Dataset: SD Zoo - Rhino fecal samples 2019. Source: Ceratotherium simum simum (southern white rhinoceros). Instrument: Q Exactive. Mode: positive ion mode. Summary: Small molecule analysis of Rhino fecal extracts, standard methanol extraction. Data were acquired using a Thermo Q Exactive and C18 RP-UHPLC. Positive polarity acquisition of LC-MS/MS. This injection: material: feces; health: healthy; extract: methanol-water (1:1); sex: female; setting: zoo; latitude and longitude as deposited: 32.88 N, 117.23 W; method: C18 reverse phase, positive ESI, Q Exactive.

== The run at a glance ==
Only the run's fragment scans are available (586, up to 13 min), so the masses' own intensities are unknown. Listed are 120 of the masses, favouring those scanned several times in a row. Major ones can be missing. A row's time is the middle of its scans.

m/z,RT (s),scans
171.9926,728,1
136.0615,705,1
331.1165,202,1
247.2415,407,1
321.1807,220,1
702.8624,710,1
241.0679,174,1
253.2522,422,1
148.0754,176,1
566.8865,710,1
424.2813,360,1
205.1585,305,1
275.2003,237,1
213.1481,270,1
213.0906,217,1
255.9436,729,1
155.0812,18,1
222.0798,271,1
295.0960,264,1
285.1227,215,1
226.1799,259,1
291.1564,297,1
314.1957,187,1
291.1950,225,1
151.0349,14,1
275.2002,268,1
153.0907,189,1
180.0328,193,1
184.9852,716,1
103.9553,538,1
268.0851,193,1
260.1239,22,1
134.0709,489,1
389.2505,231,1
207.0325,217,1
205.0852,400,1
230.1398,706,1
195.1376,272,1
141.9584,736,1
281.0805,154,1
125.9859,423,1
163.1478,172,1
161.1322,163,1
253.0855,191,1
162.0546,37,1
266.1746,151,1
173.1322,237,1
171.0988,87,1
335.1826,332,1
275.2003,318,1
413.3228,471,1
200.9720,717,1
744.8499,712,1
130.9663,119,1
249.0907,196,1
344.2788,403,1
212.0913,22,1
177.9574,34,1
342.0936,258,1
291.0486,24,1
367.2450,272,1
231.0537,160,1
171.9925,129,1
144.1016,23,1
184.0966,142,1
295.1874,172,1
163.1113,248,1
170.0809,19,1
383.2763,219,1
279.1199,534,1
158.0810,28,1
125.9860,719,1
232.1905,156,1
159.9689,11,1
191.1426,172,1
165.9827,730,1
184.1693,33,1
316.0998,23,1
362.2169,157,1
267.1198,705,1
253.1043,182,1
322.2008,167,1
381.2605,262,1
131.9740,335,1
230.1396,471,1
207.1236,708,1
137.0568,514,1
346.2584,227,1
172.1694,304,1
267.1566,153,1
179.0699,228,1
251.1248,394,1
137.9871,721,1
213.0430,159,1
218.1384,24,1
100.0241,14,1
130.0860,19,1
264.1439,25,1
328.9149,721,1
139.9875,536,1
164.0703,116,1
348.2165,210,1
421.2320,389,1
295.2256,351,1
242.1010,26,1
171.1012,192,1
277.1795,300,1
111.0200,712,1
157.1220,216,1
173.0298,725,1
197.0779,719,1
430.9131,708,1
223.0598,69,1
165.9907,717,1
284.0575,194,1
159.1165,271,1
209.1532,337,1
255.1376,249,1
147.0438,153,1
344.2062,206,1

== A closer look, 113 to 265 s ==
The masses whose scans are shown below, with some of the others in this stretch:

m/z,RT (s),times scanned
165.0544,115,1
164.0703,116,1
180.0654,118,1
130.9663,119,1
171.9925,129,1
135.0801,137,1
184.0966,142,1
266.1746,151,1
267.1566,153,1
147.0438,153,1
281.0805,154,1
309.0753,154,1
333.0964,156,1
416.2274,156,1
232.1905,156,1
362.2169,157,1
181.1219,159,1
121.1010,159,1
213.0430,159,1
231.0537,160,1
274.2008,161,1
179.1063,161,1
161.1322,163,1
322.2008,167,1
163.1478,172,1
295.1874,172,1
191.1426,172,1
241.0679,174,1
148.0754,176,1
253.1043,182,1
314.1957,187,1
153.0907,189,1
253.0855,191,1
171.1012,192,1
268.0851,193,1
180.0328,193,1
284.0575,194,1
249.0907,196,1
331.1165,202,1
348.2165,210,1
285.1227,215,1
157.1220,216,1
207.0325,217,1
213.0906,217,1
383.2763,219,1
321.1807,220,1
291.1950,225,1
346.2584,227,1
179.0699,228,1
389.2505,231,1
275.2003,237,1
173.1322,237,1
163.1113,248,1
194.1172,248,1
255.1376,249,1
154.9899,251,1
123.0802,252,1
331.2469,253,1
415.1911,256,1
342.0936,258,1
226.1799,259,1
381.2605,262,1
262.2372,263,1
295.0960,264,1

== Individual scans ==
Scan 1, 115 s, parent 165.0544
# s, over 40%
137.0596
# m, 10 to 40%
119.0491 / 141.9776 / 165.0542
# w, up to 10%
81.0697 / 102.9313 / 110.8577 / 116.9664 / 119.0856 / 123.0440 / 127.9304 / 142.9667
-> The ion is C9H9O3+.
Annotated peaks:
81.0697 = C6H9+ (loss of C3O3)
119.0491 = C8H7O+ (loss of CH2O2)
123.0440 = C7H7O2+ (loss of C2H2O)
137.0596 = C8H9O2+ (loss of CO)
165.0542 = precursor

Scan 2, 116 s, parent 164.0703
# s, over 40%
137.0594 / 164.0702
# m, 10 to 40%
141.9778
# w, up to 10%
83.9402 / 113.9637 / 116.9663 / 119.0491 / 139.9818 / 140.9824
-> The ion is C9H10NO2+.
Annotated peaks:
119.0491 = C8H7O+ (loss of CH3NO)
137.0594 = C8H9O2+ (loss of HCN)
164.0702 = precursor

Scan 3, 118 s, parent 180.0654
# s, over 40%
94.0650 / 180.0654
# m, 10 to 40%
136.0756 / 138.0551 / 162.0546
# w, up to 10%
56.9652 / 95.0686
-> [M+H]+ of C9H9NO3: 4-Acetamidobenzoic acid, CC(=O)Nc1ccc(C(=O)O)cc1. Class: Benzene and substituted derivatives.
Chance of each structure for C9H9NO3 [M+H]+:
4-Acetamidobenzoic acid, CC(=O)Nc1ccc(C(=O)O)cc1 (0.92)
other (0.08)
Annotated peaks:
94.0650 = C6H8N+ (loss of C3H2O3)
136.0756 = C8H10NO+ (loss of CO2)
138.0551 = C7H8NO2+ (loss of C2H2O)
162.0546 = C9H8NO2+ (loss of H2O)
180.0654 = precursor

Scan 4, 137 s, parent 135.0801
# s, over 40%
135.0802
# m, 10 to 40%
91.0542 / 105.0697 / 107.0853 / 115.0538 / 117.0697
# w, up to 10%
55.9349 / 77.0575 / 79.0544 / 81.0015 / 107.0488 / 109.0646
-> The ion is C9H11O+.
Annotated peaks:
79.0544 = C6H7+ (loss of C3H4O)
91.0542 = C7H7+ (loss of C2H4O)
105.0697 = C8H9+ (loss of CH2O)
107.0488 = C7H7O+ (loss of C2H4)
107.0853 = C8H11+ (loss of CO)
109.0646 = C7H9O+ (loss of C2H2)
117.0697 = C9H9+ (loss of H2O)
135.0802 = precursor

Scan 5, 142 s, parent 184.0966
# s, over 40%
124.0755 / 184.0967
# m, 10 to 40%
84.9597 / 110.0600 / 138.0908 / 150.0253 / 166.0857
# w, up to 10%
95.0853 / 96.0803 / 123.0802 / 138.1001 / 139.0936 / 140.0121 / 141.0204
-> Ion C9H14NO3+, likely [M+H]+ of C9H13NO3; structure open.
Chance of each structure for C9H13NO3 [M+H]+:
CC1(C)OC(=O)C2C(=O)NCCC21 (0.07)
O=C(O)CC12CCCN1C(=O)CC2 (in silico) (0.04)
other (0.89)
Annotated peaks:
95.0853 = C7H11+ (loss of C2H3NO3)
96.0803 = C6H10N+ (loss of C3H4O3)
110.0600 = C6H8NO+ (loss of C3H6O2)
123.0802 = C8H11O+ (loss of CH3NO2)
124.0755 = C7H10NO+ (loss of C2H4O2)
138.0908 = C8H12NO+ (loss of CH2O2)
166.0857 = C9H12NO2+ (loss of H2O)
184.0967 = precursor

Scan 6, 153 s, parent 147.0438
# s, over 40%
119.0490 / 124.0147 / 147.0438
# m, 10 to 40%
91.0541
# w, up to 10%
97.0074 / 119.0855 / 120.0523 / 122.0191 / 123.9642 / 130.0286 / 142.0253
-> The ion is C9H7O2+.
Annotated peaks:
91.0541 = C7H7+ (loss of C2O2)
119.0490 = C8H7O+ (loss of CO)
147.0438 = precursor

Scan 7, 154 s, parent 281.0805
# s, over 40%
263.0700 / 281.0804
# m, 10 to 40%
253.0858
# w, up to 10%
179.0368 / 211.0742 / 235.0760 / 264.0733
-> Ion C17H13O4+, likely [M+H]+ of C17H12O4; structure open.
Annotated peaks:
211.0742 = C14H11O2+ (loss of C3H2O2)
235.0760 = C16H11O2+ (loss of CH2O2)
253.0858 = C16H13O3+ (loss of CO)
263.0700 = C17H11O3+ (loss of H2O)
281.0804 = precursor

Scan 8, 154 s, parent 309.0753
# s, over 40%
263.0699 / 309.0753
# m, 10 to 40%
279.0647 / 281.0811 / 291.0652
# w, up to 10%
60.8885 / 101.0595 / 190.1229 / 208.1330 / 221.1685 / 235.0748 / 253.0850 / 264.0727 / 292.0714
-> The ion is C18H13O5+.
Annotated peaks:
235.0748 = C16H11O2+ (loss of C2H2O3)
253.0850 = C16H13O3+ (loss of C2O2)
263.0699 = C17H11O3+ (loss of CH2O2)
279.0647 = C17H11O4+ (loss of CH2O)
281.0811 = C17H13O4+ (loss of CO)
291.0652 = C18H11O4+ (loss of H2O)
309.0753 = precursor

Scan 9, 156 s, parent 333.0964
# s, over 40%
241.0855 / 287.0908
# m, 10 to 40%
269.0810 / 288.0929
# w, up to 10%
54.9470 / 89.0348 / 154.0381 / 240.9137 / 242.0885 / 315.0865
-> Ion C17H17O7+, likely [M+H]+ of C17H16O7; structure open.
Annotated peaks:
241.0855 = C15H13O3+ (loss of C2H4O4)
269.0810 = C16H13O4+ (loss of CH2O2 + H2O)
287.0908 = C16H15O5+ (loss of CH2O2)
315.0865 = C17H15O6+ (loss of H2O)

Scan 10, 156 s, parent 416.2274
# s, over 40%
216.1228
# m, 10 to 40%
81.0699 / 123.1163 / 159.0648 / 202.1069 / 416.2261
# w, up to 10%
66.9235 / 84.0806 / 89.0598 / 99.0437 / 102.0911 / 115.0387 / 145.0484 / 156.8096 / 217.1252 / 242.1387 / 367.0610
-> The ion is C20H34NO8+.
Annotated peaks:
81.0699 = C6H9+
84.0806 = C5H10N+
89.0598 = C4H9O2+
99.0437 = C5H7O2+
102.0911 = C5H12NO+
115.0387 = C5H7O3+
123.1163 = C9H15+
145.0484 = C6H9O4+
159.0648 = C7H11O4+
202.1069 = C9H16NO4+
216.1228 = C10H18NO4+
242.1387 = C12H20NO4+ (loss of C8H14O4)
416.2261 = precursor

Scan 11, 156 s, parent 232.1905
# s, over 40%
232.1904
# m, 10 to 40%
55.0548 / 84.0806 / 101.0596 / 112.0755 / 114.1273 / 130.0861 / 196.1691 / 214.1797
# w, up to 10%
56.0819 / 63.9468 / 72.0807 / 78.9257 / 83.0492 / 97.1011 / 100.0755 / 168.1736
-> Ion C12H26NO3+, likely [M+H]+ of C12H25NO3; structure open.
Annotated peaks:
55.0548 = C4H7+ (loss of C8H19NO3)
72.0807 = C4H10N+ (loss of C8H16O3)
83.0492 = C5H7O+
84.0806 = C5H10N+ (loss of C7H16O3)
97.1011 = C7H13+ (loss of C5H13NO3)
100.0755 = C5H10NO+ (loss of C7H16O2)
101.0596 = C5H9O2+ (loss of C7H17NO)
112.0755 = C6H10NO+
114.1273 = C7H16N+ (loss of C5H10O3)
130.0861 = C6H12NO2+ (loss of C6H14O)
168.1736 = C11H22N+ (loss of CH2O2 + H2O)
196.1691 = C12H22NO+ (loss of 2 H2O)
214.1797 = C12H24NO2+ (loss of H2O)
232.1904 = precursor

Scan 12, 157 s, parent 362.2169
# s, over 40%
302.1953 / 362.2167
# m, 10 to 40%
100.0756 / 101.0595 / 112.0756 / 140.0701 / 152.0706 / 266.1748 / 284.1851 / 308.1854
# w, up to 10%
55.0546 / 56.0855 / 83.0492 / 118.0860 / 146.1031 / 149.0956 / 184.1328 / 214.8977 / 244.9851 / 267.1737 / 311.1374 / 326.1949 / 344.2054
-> Ion C17H32NO7+, likely [M+H]+ of C17H31NO7; structure open.
Annotated peaks:
55.0546 = C4H7+
83.0492 = C5H7O+
100.0756 = C5H10NO+
101.0595 = C5H9O2+
112.0756 = C6H10NO+
118.0860 = C5H12NO2+
140.0701 = C7H10NO2+
149.0956 = C10H13O+
152.0706 = C8H10NO2+
184.1328 = C10H18NO2+ (loss of C7H14O5)
266.1748 = C15H24NO3+
284.1851 = C15H26NO4+ (loss of C2H6O3)
302.1953 = C15H28NO5+ (loss of C2H4O2)
308.1854 = C17H26NO4+ (loss of 3 H2O)
326.1949 = C17H28NO5+ (loss of 2 H2O)
344.2054 = C17H30NO6+ (loss of H2O)
362.2167 = precursor

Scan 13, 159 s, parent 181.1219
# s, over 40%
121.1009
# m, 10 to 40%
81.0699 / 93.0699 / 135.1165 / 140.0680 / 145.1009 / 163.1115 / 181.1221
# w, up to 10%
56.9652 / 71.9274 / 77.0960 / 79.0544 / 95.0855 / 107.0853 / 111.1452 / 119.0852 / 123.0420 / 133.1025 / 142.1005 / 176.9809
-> The ion is C11H17O2+.
Annotated peaks:
79.0544 = C6H7+ (loss of C5H10O2)
81.0699 = C6H9+ (loss of C5H8O2)
93.0699 = C7H9+ (loss of C4H8O2)
95.0855 = C7H11+ (loss of C4H6O2)
107.0853 = C8H11+ (loss of C3H6O2)
119.0852 = C9H11+ (loss of C2H6O2)
121.1009 = C9H13+ (loss of C2H4O2)
135.1165 = C10H15+ (loss of CH2O2)
145.1009 = C11H13+ (loss of 2 H2O)
163.1115 = C11H15O+ (loss of H2O)
181.1221 = precursor

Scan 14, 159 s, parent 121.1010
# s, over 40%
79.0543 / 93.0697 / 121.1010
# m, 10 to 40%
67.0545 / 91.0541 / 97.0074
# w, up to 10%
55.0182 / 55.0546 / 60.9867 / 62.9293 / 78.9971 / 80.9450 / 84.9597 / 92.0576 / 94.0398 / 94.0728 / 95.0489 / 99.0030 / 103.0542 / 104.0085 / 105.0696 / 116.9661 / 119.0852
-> The ion is C9H13+.
Annotated peaks:
55.0546 = C4H7+ (loss of C5H6)
67.0545 = C5H7+ (loss of C4H6)
79.0543 = C6H7+ (loss of C3H6)
91.0541 = C7H7+ (loss of C2H6)
93.0697 = C7H9+ (loss of C2H4)
105.0696 = C8H9+ (loss of CH4)
121.1010 = precursor

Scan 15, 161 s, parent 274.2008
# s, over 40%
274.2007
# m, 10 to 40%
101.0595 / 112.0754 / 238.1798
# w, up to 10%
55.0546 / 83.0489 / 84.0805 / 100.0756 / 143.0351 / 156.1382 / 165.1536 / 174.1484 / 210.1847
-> The ion is C14H28NO4+. Class: Fatty Acyls.
Annotated peaks:
55.0546 = C4H7+
83.0489 = C5H7O+ (loss of C9H21NO3)
84.0805 = C5H10N+ (loss of C9H18O4)
100.0756 = C5H10NO+ (loss of C9H18O3)
101.0595 = C5H9O2+ (loss of C9H19NO2)
112.0754 = C6H10NO+ (loss of C8H18O3)
156.1382 = C9H18NO+ (loss of C5H10O3)
174.1484 = C9H20NO2+ (loss of C5H8O2)
210.1847 = C13H24NO+ (loss of CH2O2 + H2O)
238.1798 = C14H24NO2+ (loss of 2 H2O)
274.2007 = precursor

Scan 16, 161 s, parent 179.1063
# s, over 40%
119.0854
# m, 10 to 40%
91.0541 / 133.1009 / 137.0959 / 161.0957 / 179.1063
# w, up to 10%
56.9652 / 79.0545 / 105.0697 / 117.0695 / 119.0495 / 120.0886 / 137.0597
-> Level 3: related to the [M+H-H2O]+ ion of 3-hydroxy-4,6-nonadienoic acid, CCC=CC=CC(O)CC(=O)O, with +C2H2 (+26.0157 Da). Ion formula C11H15O2+. Probably C2H2 more (two carbons and a double bond); the site is not known. The formula is firmer than the structure.
Annotated peaks:
79.0545 = C6H7+ (loss of C5H8O2)
91.0541 = C7H7+ (loss of C4H8O2)
105.0697 = C8H9+ (loss of C3H6O2)
117.0695 = C9H9+ (loss of C2H6O2)
119.0854 = C9H11+ (loss of C2H4O2)
133.1009 = C10H13+ (loss of CH2O2)
137.0597 = C8H9O2+ (loss of C3H6)
137.0959 = C9H13O+ (loss of C2H2O)
161.0957 = C11H13O+ (loss of H2O)
179.1063 = precursor

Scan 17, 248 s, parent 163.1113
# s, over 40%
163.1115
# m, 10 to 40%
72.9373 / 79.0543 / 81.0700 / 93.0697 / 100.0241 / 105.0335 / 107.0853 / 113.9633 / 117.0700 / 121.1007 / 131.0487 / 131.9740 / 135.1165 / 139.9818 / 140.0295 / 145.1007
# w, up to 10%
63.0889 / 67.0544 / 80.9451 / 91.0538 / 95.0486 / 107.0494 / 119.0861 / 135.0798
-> The ion is C11H15O+.
Annotated peaks:
67.0544 = C5H7+ (loss of C6H8O)
79.0543 = C6H7+ (loss of C5H8O)
81.0700 = C6H9+ (loss of C5H6O)
91.0538 = C7H7+ (loss of C4H8O)
93.0697 = C7H9+ (loss of C4H6O)
95.0486 = C6H7O+ (loss of C5H8)
105.0335 = C7H5O+ (loss of C4H10)
107.0494 = C7H7O+ (loss of C4H8)
107.0853 = C8H11+ (loss of C3H4O)
117.0700 = C9H9+ (loss of C2H6O)
119.0861 = C9H11+ (loss of C2H4O)
121.1007 = C9H13+ (loss of C2H2O)
135.0798 = C9H11O+ (loss of C2H4)
135.1165 = C10H15+ (loss of CO)
145.1007 = C11H13+ (loss of H2O)
163.1115 = precursor

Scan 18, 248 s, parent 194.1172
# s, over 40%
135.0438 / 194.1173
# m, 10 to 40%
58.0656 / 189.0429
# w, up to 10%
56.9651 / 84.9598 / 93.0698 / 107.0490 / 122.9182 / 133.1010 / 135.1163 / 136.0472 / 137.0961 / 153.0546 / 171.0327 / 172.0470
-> [M]+ of C11H16NO2; best candidate, uncertain: (4-carboxyphenyl)methyl-trimethylazanium, C[N+](C)(C)Cc1ccc(C(=O)O)cc1.
Chance of each structure for C11H16NO2 [M]+:
(4-carboxyphenyl)methyl-trimethylazanium, C[N+](C)(C)Cc1ccc(C(=O)O)cc1 (0.54)
(3-carboxyphenyl)methyl-trimethylazanium, C[N+](C)(C)Cc1cccc(C(=O)O)c1 (0.06)
other (0.40)
Annotated peaks:
58.0656 = C3H8N+ (loss of C8H8O2)
107.0490 = C7H7O+ (loss of C4H9NO)
133.1010 = C10H13+ (loss of CH3NO2)
135.0438 = C8H7O2+ (loss of C3H9N)
194.1173 = precursor

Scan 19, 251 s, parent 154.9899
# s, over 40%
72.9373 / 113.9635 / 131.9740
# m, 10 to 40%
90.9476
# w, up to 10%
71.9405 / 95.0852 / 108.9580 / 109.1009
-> Reads as inorganic or metal-containing ion.

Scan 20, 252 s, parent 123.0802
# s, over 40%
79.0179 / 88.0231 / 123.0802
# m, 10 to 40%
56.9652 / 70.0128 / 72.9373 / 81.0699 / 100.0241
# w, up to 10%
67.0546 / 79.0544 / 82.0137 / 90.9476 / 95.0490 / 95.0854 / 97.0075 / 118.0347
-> Ion C8H11O+, likely [M+H]+ of C8H10O; structure open.

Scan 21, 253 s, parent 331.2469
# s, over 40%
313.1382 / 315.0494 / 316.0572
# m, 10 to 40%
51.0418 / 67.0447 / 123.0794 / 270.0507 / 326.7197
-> Ion formula probably C18H35O5+. Another ion of the same compound would help confirm this.

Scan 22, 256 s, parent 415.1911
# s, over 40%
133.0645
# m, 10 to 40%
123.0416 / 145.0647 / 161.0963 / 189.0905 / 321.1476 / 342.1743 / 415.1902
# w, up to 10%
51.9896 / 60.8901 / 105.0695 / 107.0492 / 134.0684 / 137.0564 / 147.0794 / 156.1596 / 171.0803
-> Small ions: 107.0492 C7H7O+, 105.0695 C8H9+.

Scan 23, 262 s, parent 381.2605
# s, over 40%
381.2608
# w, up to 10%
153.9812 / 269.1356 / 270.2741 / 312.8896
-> Ion formula probably C20H38NaO5+. A better scan would help confirm this.

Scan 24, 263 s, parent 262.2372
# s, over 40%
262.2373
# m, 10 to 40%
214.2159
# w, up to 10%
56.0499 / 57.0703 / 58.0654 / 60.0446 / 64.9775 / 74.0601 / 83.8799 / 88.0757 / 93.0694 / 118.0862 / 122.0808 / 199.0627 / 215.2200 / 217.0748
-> Tentatively N,N-bis(2-hydroxyethyl)decan-1-amine oxide, CCCCCCCCCC[N+]([O-])(CCO)CCO or a related isomer (C14H31NO3, [M+H]+).
Annotated peaks:
56.0499 = C3H6N+
57.0703 = C4H9+
58.0654 = C3H8N+
60.0446 = C2H6NO+
74.0601 = C3H8NO+ (loss of C11H24O2)
88.0757 = C4H10NO+ (loss of C10H22O2)
93.0694 = C7H9+
118.0862 = C5H12NO2+ (loss of C9H20O)
122.0808 = C4H12NO3+ (loss of C10H20)
214.2159 = C13H28NO+ (loss of CH4O2)
262.2373 = precursor

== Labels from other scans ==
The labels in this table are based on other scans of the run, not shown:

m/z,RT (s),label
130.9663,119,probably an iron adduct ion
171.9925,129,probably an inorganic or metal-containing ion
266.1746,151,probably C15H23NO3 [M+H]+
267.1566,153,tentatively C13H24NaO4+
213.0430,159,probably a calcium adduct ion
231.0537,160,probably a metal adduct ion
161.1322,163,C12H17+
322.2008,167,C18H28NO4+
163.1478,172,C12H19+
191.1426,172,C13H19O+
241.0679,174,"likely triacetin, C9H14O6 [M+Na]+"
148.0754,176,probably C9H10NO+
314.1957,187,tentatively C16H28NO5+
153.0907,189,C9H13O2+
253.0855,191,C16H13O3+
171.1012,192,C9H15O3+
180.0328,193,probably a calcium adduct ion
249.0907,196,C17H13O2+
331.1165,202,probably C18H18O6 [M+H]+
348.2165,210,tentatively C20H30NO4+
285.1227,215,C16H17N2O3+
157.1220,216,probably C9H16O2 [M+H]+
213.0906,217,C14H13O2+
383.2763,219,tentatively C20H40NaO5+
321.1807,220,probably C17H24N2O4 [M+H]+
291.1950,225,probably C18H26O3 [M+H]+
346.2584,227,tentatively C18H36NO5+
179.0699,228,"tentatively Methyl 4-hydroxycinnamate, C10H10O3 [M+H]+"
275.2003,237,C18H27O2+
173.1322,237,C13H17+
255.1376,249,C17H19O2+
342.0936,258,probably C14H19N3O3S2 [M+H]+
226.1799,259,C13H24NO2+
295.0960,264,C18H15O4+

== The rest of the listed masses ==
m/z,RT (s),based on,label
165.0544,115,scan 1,C9H9O3+
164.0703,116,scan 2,C9H10NO2+
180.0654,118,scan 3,"4-Acetamidobenzoic acid, C9H9NO3 [M+H]+"
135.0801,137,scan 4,C9H11O+
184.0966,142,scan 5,probably C9H13NO3 [M+H]+
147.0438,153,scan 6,C9H7O2+
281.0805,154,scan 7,probably C17H12O4 [M+H]+
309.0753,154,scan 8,C18H13O5+
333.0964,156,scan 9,probably C17H16O7 [M+H]+
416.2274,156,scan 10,C20H34NO8+
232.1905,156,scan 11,probably C12H25NO3 [M+H]+
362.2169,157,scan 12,probably C17H31NO7 [M+H]+
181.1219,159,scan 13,C11H17O2+
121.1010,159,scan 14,C9H13+
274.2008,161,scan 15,C14H28NO4+
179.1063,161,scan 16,C11H15O2+
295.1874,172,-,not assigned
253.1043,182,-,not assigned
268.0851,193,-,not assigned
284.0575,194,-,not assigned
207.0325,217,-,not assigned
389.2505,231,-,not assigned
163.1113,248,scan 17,C11H15O+
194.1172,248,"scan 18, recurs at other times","tentatively (4-carboxyphenyl)methyl-trimethylazanium, C11H16NO2 [M]+, usually a lab contaminant (perhaps background, or a peak's tail)"
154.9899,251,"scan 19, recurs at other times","probably an inorganic or metal-containing ion (perhaps background, or a peak's tail)"
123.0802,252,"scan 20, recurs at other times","probably C8H10O [M+H]+ (perhaps background, or a peak's tail)"
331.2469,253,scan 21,tentatively C18H35O5+
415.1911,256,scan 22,not assigned
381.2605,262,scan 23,tentatively C20H38NaO5+
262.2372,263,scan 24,"tentatively N,N-bis(2-hydroxyethyl)decan-1-amine oxide or an isomer, C14H31NO3 [M+H]+, usually a lab contaminant"